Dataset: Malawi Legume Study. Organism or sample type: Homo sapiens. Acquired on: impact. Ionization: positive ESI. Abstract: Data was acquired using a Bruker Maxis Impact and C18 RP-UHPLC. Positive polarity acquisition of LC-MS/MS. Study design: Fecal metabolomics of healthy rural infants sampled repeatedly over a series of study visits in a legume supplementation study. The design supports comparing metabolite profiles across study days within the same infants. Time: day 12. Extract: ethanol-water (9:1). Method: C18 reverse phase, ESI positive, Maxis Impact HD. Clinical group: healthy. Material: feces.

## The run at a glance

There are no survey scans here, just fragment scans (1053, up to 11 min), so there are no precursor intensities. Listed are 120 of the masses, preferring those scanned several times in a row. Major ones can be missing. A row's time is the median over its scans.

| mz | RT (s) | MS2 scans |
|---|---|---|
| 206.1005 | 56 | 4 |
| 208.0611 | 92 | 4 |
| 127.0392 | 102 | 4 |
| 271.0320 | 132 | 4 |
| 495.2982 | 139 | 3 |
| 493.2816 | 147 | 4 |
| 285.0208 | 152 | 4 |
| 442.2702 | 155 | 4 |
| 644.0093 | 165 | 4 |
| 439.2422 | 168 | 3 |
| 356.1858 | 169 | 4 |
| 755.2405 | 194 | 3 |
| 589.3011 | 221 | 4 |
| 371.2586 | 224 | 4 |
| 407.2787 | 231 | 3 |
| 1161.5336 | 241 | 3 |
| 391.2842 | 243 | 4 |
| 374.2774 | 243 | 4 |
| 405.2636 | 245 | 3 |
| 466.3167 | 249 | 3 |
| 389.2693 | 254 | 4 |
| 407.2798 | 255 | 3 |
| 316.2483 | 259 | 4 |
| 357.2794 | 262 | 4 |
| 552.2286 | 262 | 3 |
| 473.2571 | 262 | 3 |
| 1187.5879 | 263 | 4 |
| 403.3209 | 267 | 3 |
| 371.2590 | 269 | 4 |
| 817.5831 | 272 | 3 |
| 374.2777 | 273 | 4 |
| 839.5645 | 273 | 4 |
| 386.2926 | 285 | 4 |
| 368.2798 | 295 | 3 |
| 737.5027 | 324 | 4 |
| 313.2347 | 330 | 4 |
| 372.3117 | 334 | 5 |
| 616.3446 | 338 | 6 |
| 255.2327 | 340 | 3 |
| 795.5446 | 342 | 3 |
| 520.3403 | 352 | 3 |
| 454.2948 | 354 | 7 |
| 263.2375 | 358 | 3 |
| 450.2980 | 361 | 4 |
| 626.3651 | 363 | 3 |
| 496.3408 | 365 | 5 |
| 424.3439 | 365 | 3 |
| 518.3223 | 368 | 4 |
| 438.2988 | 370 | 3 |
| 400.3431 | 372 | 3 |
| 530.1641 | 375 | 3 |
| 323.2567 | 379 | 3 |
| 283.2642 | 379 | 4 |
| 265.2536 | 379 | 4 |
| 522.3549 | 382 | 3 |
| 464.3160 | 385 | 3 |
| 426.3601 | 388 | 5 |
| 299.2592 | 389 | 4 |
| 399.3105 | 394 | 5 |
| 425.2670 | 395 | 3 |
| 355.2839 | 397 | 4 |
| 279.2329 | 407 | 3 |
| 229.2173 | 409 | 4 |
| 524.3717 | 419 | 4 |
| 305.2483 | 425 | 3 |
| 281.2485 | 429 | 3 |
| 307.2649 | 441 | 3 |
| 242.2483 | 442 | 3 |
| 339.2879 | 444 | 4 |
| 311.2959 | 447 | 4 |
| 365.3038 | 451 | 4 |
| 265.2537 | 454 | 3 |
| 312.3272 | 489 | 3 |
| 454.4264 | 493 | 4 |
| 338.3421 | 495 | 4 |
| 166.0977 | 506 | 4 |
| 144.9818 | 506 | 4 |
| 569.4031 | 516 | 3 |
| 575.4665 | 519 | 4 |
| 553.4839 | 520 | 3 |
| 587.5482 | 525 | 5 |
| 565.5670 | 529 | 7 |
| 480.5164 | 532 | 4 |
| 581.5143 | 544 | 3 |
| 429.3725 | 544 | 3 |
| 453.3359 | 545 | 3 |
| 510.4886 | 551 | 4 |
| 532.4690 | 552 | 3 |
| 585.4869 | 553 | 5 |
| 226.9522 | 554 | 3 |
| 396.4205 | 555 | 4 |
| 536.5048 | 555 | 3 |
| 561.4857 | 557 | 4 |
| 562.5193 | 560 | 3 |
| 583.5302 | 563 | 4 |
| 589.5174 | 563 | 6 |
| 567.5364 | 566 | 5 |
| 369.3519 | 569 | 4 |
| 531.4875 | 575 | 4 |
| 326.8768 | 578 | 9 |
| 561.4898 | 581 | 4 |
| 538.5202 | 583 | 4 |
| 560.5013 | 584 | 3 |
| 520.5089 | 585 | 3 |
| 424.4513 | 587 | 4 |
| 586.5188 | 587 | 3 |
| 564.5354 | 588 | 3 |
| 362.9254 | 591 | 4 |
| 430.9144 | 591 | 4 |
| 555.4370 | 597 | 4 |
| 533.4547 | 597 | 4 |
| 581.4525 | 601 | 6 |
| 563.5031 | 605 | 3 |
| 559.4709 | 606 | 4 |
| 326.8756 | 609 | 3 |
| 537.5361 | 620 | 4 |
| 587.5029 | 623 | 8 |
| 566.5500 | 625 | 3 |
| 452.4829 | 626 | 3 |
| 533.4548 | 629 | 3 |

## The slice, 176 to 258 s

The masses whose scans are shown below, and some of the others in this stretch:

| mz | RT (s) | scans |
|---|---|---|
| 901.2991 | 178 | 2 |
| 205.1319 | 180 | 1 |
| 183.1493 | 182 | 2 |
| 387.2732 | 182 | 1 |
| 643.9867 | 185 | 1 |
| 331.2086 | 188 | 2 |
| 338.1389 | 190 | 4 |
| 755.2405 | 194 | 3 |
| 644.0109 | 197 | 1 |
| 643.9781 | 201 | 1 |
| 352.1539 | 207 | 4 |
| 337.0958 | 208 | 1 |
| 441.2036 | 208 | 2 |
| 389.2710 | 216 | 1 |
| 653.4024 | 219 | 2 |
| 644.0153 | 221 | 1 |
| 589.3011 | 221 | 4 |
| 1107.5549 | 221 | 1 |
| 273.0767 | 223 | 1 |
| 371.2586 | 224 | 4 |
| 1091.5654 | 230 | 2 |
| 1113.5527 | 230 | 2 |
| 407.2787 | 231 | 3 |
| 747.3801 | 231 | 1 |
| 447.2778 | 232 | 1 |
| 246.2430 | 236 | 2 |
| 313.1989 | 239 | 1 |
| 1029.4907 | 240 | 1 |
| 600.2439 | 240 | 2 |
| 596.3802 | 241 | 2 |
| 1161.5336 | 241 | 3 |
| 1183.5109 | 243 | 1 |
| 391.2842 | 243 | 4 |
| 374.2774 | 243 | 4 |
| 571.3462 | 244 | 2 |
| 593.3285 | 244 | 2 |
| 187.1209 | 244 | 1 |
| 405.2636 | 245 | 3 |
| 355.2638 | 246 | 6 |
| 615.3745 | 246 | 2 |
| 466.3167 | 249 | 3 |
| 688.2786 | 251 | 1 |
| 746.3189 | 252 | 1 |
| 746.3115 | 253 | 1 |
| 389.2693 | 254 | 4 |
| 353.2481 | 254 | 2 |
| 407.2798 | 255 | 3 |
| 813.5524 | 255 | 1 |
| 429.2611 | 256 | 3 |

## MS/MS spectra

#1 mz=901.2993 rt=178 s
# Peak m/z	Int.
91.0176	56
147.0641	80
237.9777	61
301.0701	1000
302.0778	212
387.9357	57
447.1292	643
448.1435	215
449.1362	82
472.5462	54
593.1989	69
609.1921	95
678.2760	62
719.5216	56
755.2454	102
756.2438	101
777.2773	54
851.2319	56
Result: C40H53O23+; most likely C40H52O23 as [M+H]+. No structure assigned. Class: Flavonoids.

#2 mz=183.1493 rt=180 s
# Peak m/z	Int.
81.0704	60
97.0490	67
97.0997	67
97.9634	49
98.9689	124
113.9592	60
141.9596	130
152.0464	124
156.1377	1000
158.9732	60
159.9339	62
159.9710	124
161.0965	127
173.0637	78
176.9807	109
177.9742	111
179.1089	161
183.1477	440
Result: Ion formula C10H19N2O+; adduct and structure open. This scan alone may not settle the call.

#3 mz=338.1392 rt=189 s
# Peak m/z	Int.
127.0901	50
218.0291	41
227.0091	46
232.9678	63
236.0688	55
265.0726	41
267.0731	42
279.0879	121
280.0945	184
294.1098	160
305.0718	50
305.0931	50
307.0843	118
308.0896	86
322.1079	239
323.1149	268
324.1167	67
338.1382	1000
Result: Ion formula C20H20NO4+; adduct and structure open.

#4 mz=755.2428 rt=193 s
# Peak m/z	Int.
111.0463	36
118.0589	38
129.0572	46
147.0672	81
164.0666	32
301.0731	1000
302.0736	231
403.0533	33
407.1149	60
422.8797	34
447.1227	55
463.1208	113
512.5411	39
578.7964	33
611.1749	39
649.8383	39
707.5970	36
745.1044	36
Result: C34H43O19+; most likely C34H42O19 as [M+H]+. No structure assigned. Class: Flavonoids.
Candidates for C34H42O19 [M+H]+, with the chance of each:
- COc1cc(O)c2c(=O)c(OC3OC(COC4OC(C)C(OC5OC(C)C(O)C(O)C5O)C(O)C4O)C(O)C(O)C3O)c(-c3ccc(O)cc3)oc2c1, p=0.14
- Catharticin, COc1cc(O)c2c(=O)c(OC3OC(COC4OC(C)C(O)C(OC5OC(C)C(O)C(O)C5O)C4O)C(O)C(O)C3O)c(-c3ccc(O)cc3)oc2c1, p=0.04
- not listed, p=0.82

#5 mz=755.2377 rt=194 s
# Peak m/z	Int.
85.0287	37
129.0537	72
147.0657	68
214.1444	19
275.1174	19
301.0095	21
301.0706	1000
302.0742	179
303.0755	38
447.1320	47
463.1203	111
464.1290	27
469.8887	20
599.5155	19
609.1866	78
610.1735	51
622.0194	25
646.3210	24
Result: C34H43O19+; most likely C34H42O19 as [M+H]+. No structure assigned. Class: Flavonoids.
Candidates for C34H42O19 [M+H]+, with the chance of each:
- COc1cc(O)c2c(=O)c(OC3OC(COC4OC(C)C(OC5OC(C)C(O)C(O)C5O)C(O)C4O)C(O)C(O)C3O)c(-c3ccc(O)cc3)oc2c1, p=0.14
- Catharticin, COc1cc(O)c2c(=O)c(OC3OC(COC4OC(C)C(O)C(OC5OC(C)C(O)C(O)C5O)C4O)C(O)C(O)C3O)c(-c3ccc(O)cc3)oc2c1, p=0.09
- not listed, p=0.77

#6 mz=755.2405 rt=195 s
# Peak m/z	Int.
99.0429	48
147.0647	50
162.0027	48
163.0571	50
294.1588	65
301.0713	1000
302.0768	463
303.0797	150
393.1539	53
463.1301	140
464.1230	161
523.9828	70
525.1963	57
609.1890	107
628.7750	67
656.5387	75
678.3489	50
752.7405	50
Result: C34H43O19+; most likely C34H42O19 as [M+H]+. No structure assigned. Class: Flavonoids.
Candidates for C34H42O19 [M+H]+, with the chance of each:
- COc1cc(O)c2c(=O)c(OC3OC(COC4OC(C)C(OC5OC(C)C(O)C(O)C5O)C(O)C4O)C(O)C(O)C3O)c(-c3ccc(O)cc3)oc2c1, p=0.15
- Catharticin, COc1cc(O)c2c(=O)c(OC3OC(COC4OC(C)C(O)C(OC5OC(C)C(O)C(O)C5O)C4O)C(O)C(O)C3O)c(-c3ccc(O)cc3)oc2c1, p=0.07
- COc1cc(O)c2c(=O)c(O)c(-c3ccc(OC4OC(COC5OC(C)C(O)C(OC6OC(C)C(O)C(O)C6O)C5O)C(O)C(O)C4O)cc3)oc2c1, p=0.04
- not listed, p=0.74

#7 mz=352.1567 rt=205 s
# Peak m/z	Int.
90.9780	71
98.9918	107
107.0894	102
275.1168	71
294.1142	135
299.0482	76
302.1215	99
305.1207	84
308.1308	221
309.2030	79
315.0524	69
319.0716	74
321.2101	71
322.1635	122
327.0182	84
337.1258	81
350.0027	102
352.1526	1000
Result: Tentative composition C21H22NO4+. This scan alone may not settle the call.

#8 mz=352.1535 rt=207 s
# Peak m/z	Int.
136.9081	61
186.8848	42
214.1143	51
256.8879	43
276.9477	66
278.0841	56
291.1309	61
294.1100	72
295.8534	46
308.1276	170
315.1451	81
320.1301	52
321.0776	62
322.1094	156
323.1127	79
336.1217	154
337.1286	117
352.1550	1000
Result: Ion formula C21H22NO4+; adduct and structure open. This scan alone may not settle the call.

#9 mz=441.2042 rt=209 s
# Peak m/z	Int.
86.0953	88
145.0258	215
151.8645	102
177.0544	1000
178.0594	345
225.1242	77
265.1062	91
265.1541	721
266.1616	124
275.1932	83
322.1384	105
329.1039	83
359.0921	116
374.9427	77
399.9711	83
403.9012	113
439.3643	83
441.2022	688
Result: [M+H]+ of C24H28N2O6; probably Diferuloyl putrescine, COc1cc(C=CC(=O)NCCCCNC(=O)C=Cc2ccc(O)c(OC)c2)ccc1O or a near isomer. Class: Cinnamic acids and derivatives.
Candidates for C24H28N2O6 [M+H]+, with the chance of each:
- Diferuloyl putrescine, COc1cc(C=CC(=O)NCCCCNC(=O)C=Cc2ccc(O)c(OC)c2)ccc1O, p=0.45
- COc1ccc(C=CC(=O)NCCCCNC(=O)C=Cc2ccc(OC)c(O)c2)cc1O, p=0.10
- not listed, p=0.45

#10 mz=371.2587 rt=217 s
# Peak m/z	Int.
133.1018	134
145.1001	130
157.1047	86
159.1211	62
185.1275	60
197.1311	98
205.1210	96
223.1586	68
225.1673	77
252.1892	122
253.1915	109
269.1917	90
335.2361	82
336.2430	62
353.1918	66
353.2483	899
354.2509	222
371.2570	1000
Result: Ion formula C24H35O3+; adduct and structure open.

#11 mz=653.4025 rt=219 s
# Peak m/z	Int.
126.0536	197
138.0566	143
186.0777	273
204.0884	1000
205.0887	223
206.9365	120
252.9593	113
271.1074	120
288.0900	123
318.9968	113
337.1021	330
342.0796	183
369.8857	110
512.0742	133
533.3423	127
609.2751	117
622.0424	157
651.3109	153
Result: Tentative composition C34H57N2O10+.

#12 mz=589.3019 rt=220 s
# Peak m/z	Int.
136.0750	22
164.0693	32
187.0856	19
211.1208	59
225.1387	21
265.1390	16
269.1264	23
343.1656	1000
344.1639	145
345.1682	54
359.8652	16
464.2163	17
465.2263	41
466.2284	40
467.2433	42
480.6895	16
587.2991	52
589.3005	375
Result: C33H41N4O6+; most likely C33H40N4O6 as [M+H]+. No structure assigned. Class: Tetrapyrroles and derivatives.
Candidates for C33H40N4O6 [M+H]+, with the chance of each:
- C=CC1=C(C)C(CC2=NC(=Cc3[nH]c(CC4NC(=O)C(C)=C4CC)c(C)c3CCC(=O)O)C(CCC(=O)O)=C2C)NC1=O, p=0.43
- C=CC1=C(C)C(=O)NC1CC1=NC(=Cc2[nH]c(CC3NC(=O)C(CC)=C3C)c(C)c2CCC(=O)O)C(CCC(=O)O)=C1C, p=0.07
- not listed, p=0.50

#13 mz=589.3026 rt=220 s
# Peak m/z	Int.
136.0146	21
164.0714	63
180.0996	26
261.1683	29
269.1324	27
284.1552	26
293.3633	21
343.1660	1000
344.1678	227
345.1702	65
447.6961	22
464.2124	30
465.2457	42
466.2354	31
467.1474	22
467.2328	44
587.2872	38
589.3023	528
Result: Tentative composition C33H41N4O6+. Class: Tetrapyrroles and derivatives.
Candidates for C33H40N4O6 [M+H]+, with the chance of each:
- C=CC1=C(C)C(CC2=NC(=Cc3[nH]c(CC4NC(=O)C(C)=C4CC)c(C)c3CCC(=O)O)C(CCC(=O)O)=C2C)NC1=O, p=0.50
- not listed, p=0.50

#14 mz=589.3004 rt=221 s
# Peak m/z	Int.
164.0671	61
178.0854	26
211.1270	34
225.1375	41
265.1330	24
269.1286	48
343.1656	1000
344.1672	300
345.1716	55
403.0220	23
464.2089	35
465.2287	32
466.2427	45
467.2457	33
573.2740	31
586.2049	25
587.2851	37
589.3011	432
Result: [M+H]+ of C33H40N4O6; best candidate, uncertain: C=CC1=C(C)C(CC2=NC(=Cc3[nH]c(CC4NC(=O)C(C)=C4CC)c(C)c3CCC(=O)O)C(CCC(=O)O)=C2C)NC1=O. Class: Tetrapyrroles and derivatives.
Candidates for C33H40N4O6 [M+H]+, with the chance of each:
- C=CC1=C(C)C(CC2=NC(=Cc3[nH]c(CC4NC(=O)C(C)=C4CC)c(C)c3CCC(=O)O)C(CCC(=O)O)=C2C)NC1=O, p=0.51
- not listed, p=0.49

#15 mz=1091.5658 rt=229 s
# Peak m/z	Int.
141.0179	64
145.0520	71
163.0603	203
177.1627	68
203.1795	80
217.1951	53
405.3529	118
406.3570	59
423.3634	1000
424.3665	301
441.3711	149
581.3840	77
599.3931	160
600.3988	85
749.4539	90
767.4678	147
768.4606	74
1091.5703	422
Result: C53H87O23+; most likely C53H86O23 as [M+H]+. No structure assigned.
Candidates for C53H86O23 [M+H]+, with the chance of each:
- CC1(C)CC(OC2OCC(O)C(O)C2O)C2(C)CCC3(C)C(=CCC4C5(C)CCC(OC6OC(C(=O)O)C(O)C(O)C6OC6OC(CO)C(O)C(O)C6OC6OC(CO)C(O)C(O)C6O)C(C)(CO)C5CCC43C)C2C1 (in silico), p=0.09
- CC1(C)CC2C3=CCC4C5(C)CCC(OC6OC(C(=O)O)C(O)C(O)C6OC6OC(CO)C(O)C(O)C6OC6OC(CO)C(O)C(O)C6O)C(C)(CO)C5CCC4(C)C3(C)CCC2(C)CC1OC1OCC(O)C(O)C1O, p=0.08
- not listed, p=0.83

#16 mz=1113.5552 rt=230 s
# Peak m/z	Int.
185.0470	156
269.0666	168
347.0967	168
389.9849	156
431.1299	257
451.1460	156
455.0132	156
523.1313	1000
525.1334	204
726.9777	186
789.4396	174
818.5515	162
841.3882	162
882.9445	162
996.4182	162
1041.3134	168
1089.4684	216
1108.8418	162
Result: Elutes with scan 15, and together they fit one molecule, C53H86O23, as [M+H]+ there and [M+Na]+ here. The ion is then C53H86NaO23+.

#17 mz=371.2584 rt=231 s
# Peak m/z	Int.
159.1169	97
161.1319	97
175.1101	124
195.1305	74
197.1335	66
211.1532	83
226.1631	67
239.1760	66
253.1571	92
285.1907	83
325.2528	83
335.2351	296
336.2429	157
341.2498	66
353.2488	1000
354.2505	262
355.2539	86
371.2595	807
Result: Ion formula C24H35O3+; adduct and structure open.

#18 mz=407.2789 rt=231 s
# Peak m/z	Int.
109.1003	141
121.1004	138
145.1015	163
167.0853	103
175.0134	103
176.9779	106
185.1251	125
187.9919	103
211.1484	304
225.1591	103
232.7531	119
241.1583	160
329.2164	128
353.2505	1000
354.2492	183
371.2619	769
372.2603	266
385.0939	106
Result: Ion formula C24H39O5+; adduct and structure open.

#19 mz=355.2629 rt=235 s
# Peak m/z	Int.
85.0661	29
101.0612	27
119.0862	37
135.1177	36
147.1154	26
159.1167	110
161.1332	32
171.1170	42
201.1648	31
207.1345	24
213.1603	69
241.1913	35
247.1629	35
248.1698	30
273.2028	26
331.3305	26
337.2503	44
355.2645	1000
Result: Ion formula C24H35O2+; adduct and structure open. May be an in-source fragment.

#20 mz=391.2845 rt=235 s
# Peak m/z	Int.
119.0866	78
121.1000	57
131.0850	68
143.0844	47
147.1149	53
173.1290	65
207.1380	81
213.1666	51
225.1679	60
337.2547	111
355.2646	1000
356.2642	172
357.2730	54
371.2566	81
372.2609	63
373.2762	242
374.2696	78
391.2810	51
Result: Ion formula C24H39O4+; adduct and structure open. This scan alone may not settle the call.

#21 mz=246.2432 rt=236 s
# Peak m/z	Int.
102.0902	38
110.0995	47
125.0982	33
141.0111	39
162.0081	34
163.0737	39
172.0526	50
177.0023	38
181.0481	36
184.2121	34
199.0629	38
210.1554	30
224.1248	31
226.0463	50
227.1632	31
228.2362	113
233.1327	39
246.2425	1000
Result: Tentative composition C14H32NO2+.

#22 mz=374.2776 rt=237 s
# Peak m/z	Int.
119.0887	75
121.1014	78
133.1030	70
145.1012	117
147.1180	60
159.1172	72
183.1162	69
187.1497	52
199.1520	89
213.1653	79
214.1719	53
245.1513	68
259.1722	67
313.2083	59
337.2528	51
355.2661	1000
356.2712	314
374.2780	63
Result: Fragments with one fitting formula: 159.1172 C12H15+, 147.1180 C11H15+, 145.1012 C11H13+, 121.1014 C9H13+.

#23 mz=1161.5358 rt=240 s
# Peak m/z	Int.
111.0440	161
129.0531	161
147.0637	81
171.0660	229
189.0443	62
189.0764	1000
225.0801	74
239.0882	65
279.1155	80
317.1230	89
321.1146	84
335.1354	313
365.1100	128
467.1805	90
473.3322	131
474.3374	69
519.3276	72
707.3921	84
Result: Ion formula C55H85O26+; adduct and structure open. Class: Prenol lipids.
Candidates for C55H84O26 [M+H]+, with the chance of each:
- CC(=O)OC1C(C)OC(OC(=O)C23CCC(C)(C)CC2C2=CCC4C5(C)CC(O)C(OC6OC(C(=O)O)C(O)C(O)C6O)C(C)(C(=O)O)C5CCC4(C)C2(C)CC3O)C(OC2OC(C)C(O)C(O)C2O)C1OC1OCC(O)C(O)C1O, p=0.39
- not listed, p=0.61

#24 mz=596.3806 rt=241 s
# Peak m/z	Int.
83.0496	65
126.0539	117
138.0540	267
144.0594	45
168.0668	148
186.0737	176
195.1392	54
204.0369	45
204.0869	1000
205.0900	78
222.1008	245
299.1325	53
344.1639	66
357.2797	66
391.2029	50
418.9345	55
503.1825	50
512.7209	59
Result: Tentative composition C32H54NO9+. This scan alone may not settle the call.
Candidates for C32H53NO9 [M+H]+, with the chance of each:
- CC(=O)NC1C(OC2CCC3(C)C(C2)CC(O)C2C3CCC3(C)C(C(C)CCC(=O)O)CCC23)OC(CO)C(O)C1O, p=0.16
- CC(=O)NC1C(OC2CCC3(C)C(CCC4C3CC(O)C3(C)C(C(C)CCC(=O)O)CCC43)C2)OC(CO)C(O)C1O, p=0.08
- CC(=O)NC1C(OC2CCC3(C)C(C2)C(O)CC2C4CCC(C(C)CCC(=O)O)C4(C)CCC23)OC(CO)C(O)C1O, p=0.06
- CC(=O)NC1C(OC2CC3C4CCC(C(C)CCC(=O)O)C4(C)CCC3C3(C)CCC(O)CC23)OC(CO)C(O)C1O, p=0.04
- CC(=O)NC1C(OC2CC3CC(O)CCC3(C)C3CCC4(C)C(C(C)CCC(=O)O)CCC4C23)OC(CO)C(O)C1O, p=0.04
- not listed, p=0.62

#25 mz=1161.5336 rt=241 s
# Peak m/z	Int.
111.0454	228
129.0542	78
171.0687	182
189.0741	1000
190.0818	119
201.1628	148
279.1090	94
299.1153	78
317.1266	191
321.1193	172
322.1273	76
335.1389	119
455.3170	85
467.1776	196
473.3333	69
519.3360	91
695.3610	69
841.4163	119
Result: Ion formula C55H85O26+; adduct and structure open. This scan alone may not settle the call.

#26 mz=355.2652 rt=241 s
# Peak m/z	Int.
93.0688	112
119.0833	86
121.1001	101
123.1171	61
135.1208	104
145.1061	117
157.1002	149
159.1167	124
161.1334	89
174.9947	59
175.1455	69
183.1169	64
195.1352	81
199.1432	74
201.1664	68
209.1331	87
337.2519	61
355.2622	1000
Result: Tentative composition C24H35O2+.

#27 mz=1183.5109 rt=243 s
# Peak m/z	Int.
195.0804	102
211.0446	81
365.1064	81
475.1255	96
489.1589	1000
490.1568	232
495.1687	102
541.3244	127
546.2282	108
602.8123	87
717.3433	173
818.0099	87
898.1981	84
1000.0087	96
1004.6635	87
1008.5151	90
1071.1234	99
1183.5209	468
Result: Tentative composition C55H84NaO26+. This ion alone may not settle the call.

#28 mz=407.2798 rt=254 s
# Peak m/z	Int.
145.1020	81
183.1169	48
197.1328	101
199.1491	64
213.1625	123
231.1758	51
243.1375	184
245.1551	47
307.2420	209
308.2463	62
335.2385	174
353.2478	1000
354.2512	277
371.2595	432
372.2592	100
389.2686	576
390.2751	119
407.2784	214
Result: Tentative: 3-alpha-7-beta-12-keto (C24H38O5, [M+H]+), CC(CCC(=O)O)C1CCC2C3C(O)CC4CC(O)CCC4(C)C3CC(=O)C12C, or a close isomer. Belongs to Steroids and steroid derivatives.

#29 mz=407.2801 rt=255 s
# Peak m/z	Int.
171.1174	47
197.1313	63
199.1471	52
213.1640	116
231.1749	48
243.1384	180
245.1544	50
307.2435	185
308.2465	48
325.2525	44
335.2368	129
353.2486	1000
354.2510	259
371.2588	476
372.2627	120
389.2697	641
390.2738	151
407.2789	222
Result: Level 3: C24H38O5 | [M+H]+ | 3-alpha-7-beta-12-keto or isomer | CC(CCC(=O)O)C1CCC2C3C(O)CC4CC(O)CCC4(C)C3CC(=O)C12C The spectrum does not separate it from 7-Ketodeoxycholic acid (CC(CCC(=O)O)C1CCC2C3C(=O)CC4CC(O)CCC4(C)C3CC(O)C12C). Belongs to Lipids and lipid-like molecules / Steroids and steroid derivatives.

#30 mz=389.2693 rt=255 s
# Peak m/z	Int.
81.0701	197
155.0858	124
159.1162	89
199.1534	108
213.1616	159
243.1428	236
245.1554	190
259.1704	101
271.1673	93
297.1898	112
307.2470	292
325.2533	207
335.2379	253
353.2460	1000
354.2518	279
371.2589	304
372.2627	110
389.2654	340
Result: Elutes with scan 28, and together they fit one molecule, C24H38O5, as [M+H]+ there and [M+H-H2O]+ here. The ion is then C24H37O4+.
Candidates, with the chance of each:
- 3,12-Diketocholanic acid, CC(CCC(=O)O)C1CCC2C3CCC4CC(=O)CCC4(C)C3CC(=O)C12C as [M+H]+, p=0.24
- 3beta,7alpha,12alpha-Trihydroxychol-5-en-24-oic Acid, CC(CCC(=O)O)C1CCC2C3C(O)C=C4CC(O)CCC4(C)C3CC(O)C12C as [M+H-H2O]+, p=0.04
- 9(11),(5beta)-Cholenic acid-3alpha-ol-12-one, CC(CCC(=O)O)C1CCC2C3CCC4CC(O)CCC4(C)C3=CC(=O)C12C as [M+H]+, p=0.03
- not listed, p=0.69

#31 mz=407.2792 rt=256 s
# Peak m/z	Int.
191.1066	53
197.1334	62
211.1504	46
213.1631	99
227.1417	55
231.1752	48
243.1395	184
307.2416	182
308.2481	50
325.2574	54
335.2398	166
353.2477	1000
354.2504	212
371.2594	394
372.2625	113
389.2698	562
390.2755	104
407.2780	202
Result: C24H38O5, [M+H]+: 3-alpha-7-beta-12-keto or an isomer (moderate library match). CC(CCC(=O)O)C1CCC2C3C(O)CC4CC(O)CCC4(C)C3CC(=O)C12C. (Steroids and steroid derivatives)

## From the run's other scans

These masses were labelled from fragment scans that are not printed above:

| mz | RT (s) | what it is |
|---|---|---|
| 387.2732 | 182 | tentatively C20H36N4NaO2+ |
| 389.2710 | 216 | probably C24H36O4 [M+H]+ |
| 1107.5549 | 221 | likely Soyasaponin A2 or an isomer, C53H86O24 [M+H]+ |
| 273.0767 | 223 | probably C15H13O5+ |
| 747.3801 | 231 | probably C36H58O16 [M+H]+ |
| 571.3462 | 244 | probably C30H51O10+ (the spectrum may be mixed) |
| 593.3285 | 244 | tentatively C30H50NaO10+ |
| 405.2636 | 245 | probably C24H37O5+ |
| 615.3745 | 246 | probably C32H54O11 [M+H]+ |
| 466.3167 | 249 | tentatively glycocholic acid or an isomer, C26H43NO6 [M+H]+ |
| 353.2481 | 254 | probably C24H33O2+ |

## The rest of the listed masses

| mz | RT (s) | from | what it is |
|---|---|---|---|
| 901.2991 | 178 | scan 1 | probably C40H52O23 [M+H]+ |
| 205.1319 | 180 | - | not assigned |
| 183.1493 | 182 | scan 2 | probably C10H19N2O+ |
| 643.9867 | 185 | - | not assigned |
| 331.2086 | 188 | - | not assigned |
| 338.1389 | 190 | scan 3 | probably C20H20NO4+ |
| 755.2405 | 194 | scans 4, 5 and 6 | probably C34H42O19 [M+H]+ |
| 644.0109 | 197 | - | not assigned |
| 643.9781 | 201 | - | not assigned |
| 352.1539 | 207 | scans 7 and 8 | tentatively C21H22NO4+ |
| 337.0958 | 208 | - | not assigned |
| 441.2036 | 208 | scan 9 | likely Diferuloyl putrescine or an isomer, C24H28N2O6 [M+H]+ |
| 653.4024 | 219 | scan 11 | tentatively C34H57N2O10+ |
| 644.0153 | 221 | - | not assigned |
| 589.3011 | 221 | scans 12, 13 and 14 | tentatively C=CC1=C(C)C(CC2=NC(=Cc3[nH]c(CC4NC(=O)C(C)=C4CC)c(C)c3CCC(=O)O)C(CCC(=O)O)=C2C)NC1=O, C33H40N4O6 [M+H]+ |
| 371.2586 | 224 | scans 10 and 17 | C24H35O3+ |
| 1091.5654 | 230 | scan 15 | probably C53H86O23 [M+H]+ |
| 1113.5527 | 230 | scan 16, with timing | probably [M+Na]+ of the molecule that gives 1091.5654 (C53H86O23) |
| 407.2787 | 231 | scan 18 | probably C24H39O5+ |
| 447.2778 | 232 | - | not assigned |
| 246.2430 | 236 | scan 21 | tentatively C14H32NO2+ |
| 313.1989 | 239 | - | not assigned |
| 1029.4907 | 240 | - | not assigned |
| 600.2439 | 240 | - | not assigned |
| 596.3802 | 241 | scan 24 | tentatively C32H54NO9+ |
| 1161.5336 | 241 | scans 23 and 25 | C55H85O26+ |
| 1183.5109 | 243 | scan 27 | tentatively C55H84NaO26+ |
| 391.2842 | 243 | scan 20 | probably C24H39O4+ |
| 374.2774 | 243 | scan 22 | not assigned |
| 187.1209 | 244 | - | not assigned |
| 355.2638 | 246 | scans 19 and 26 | probably C24H35O2+ |
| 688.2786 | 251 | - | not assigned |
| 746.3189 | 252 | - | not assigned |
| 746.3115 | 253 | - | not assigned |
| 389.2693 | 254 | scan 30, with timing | probably [M+H-H2O]+ of the molecule that gives 407.2798 (tentatively 3-alpha-7-beta-12-keto or an isomer) |
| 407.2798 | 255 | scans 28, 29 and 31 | tentatively 3-alpha-7-beta-12-keto or an isomer, C24H38O5 [M+H]+ |
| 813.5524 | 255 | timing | probably [2M+H]+ of the molecule that gives 407.2798 (tentatively 3-alpha-7-beta-12-keto or an isomer) |
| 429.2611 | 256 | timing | probably [M+Na]+ of the molecule that gives 407.2798 (tentatively 3-alpha-7-beta-12-keto or an isomer) |

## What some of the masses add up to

- At 230 s, 2 masses probably come from one molecule, C53H86O23: 1091.5654 [M+H]+ and 1113.5527 [M+Na]+.
- At 255 s, 4 masses probably come from one molecule, tentatively 3-alpha-7-beta-12-keto or an isomer (C24H38O5): 407.2798 [M+H]+, 429.2611 [M+Na]+, 389.2693 [M+H-H2O]+ and 813.5524 [2M+H]+.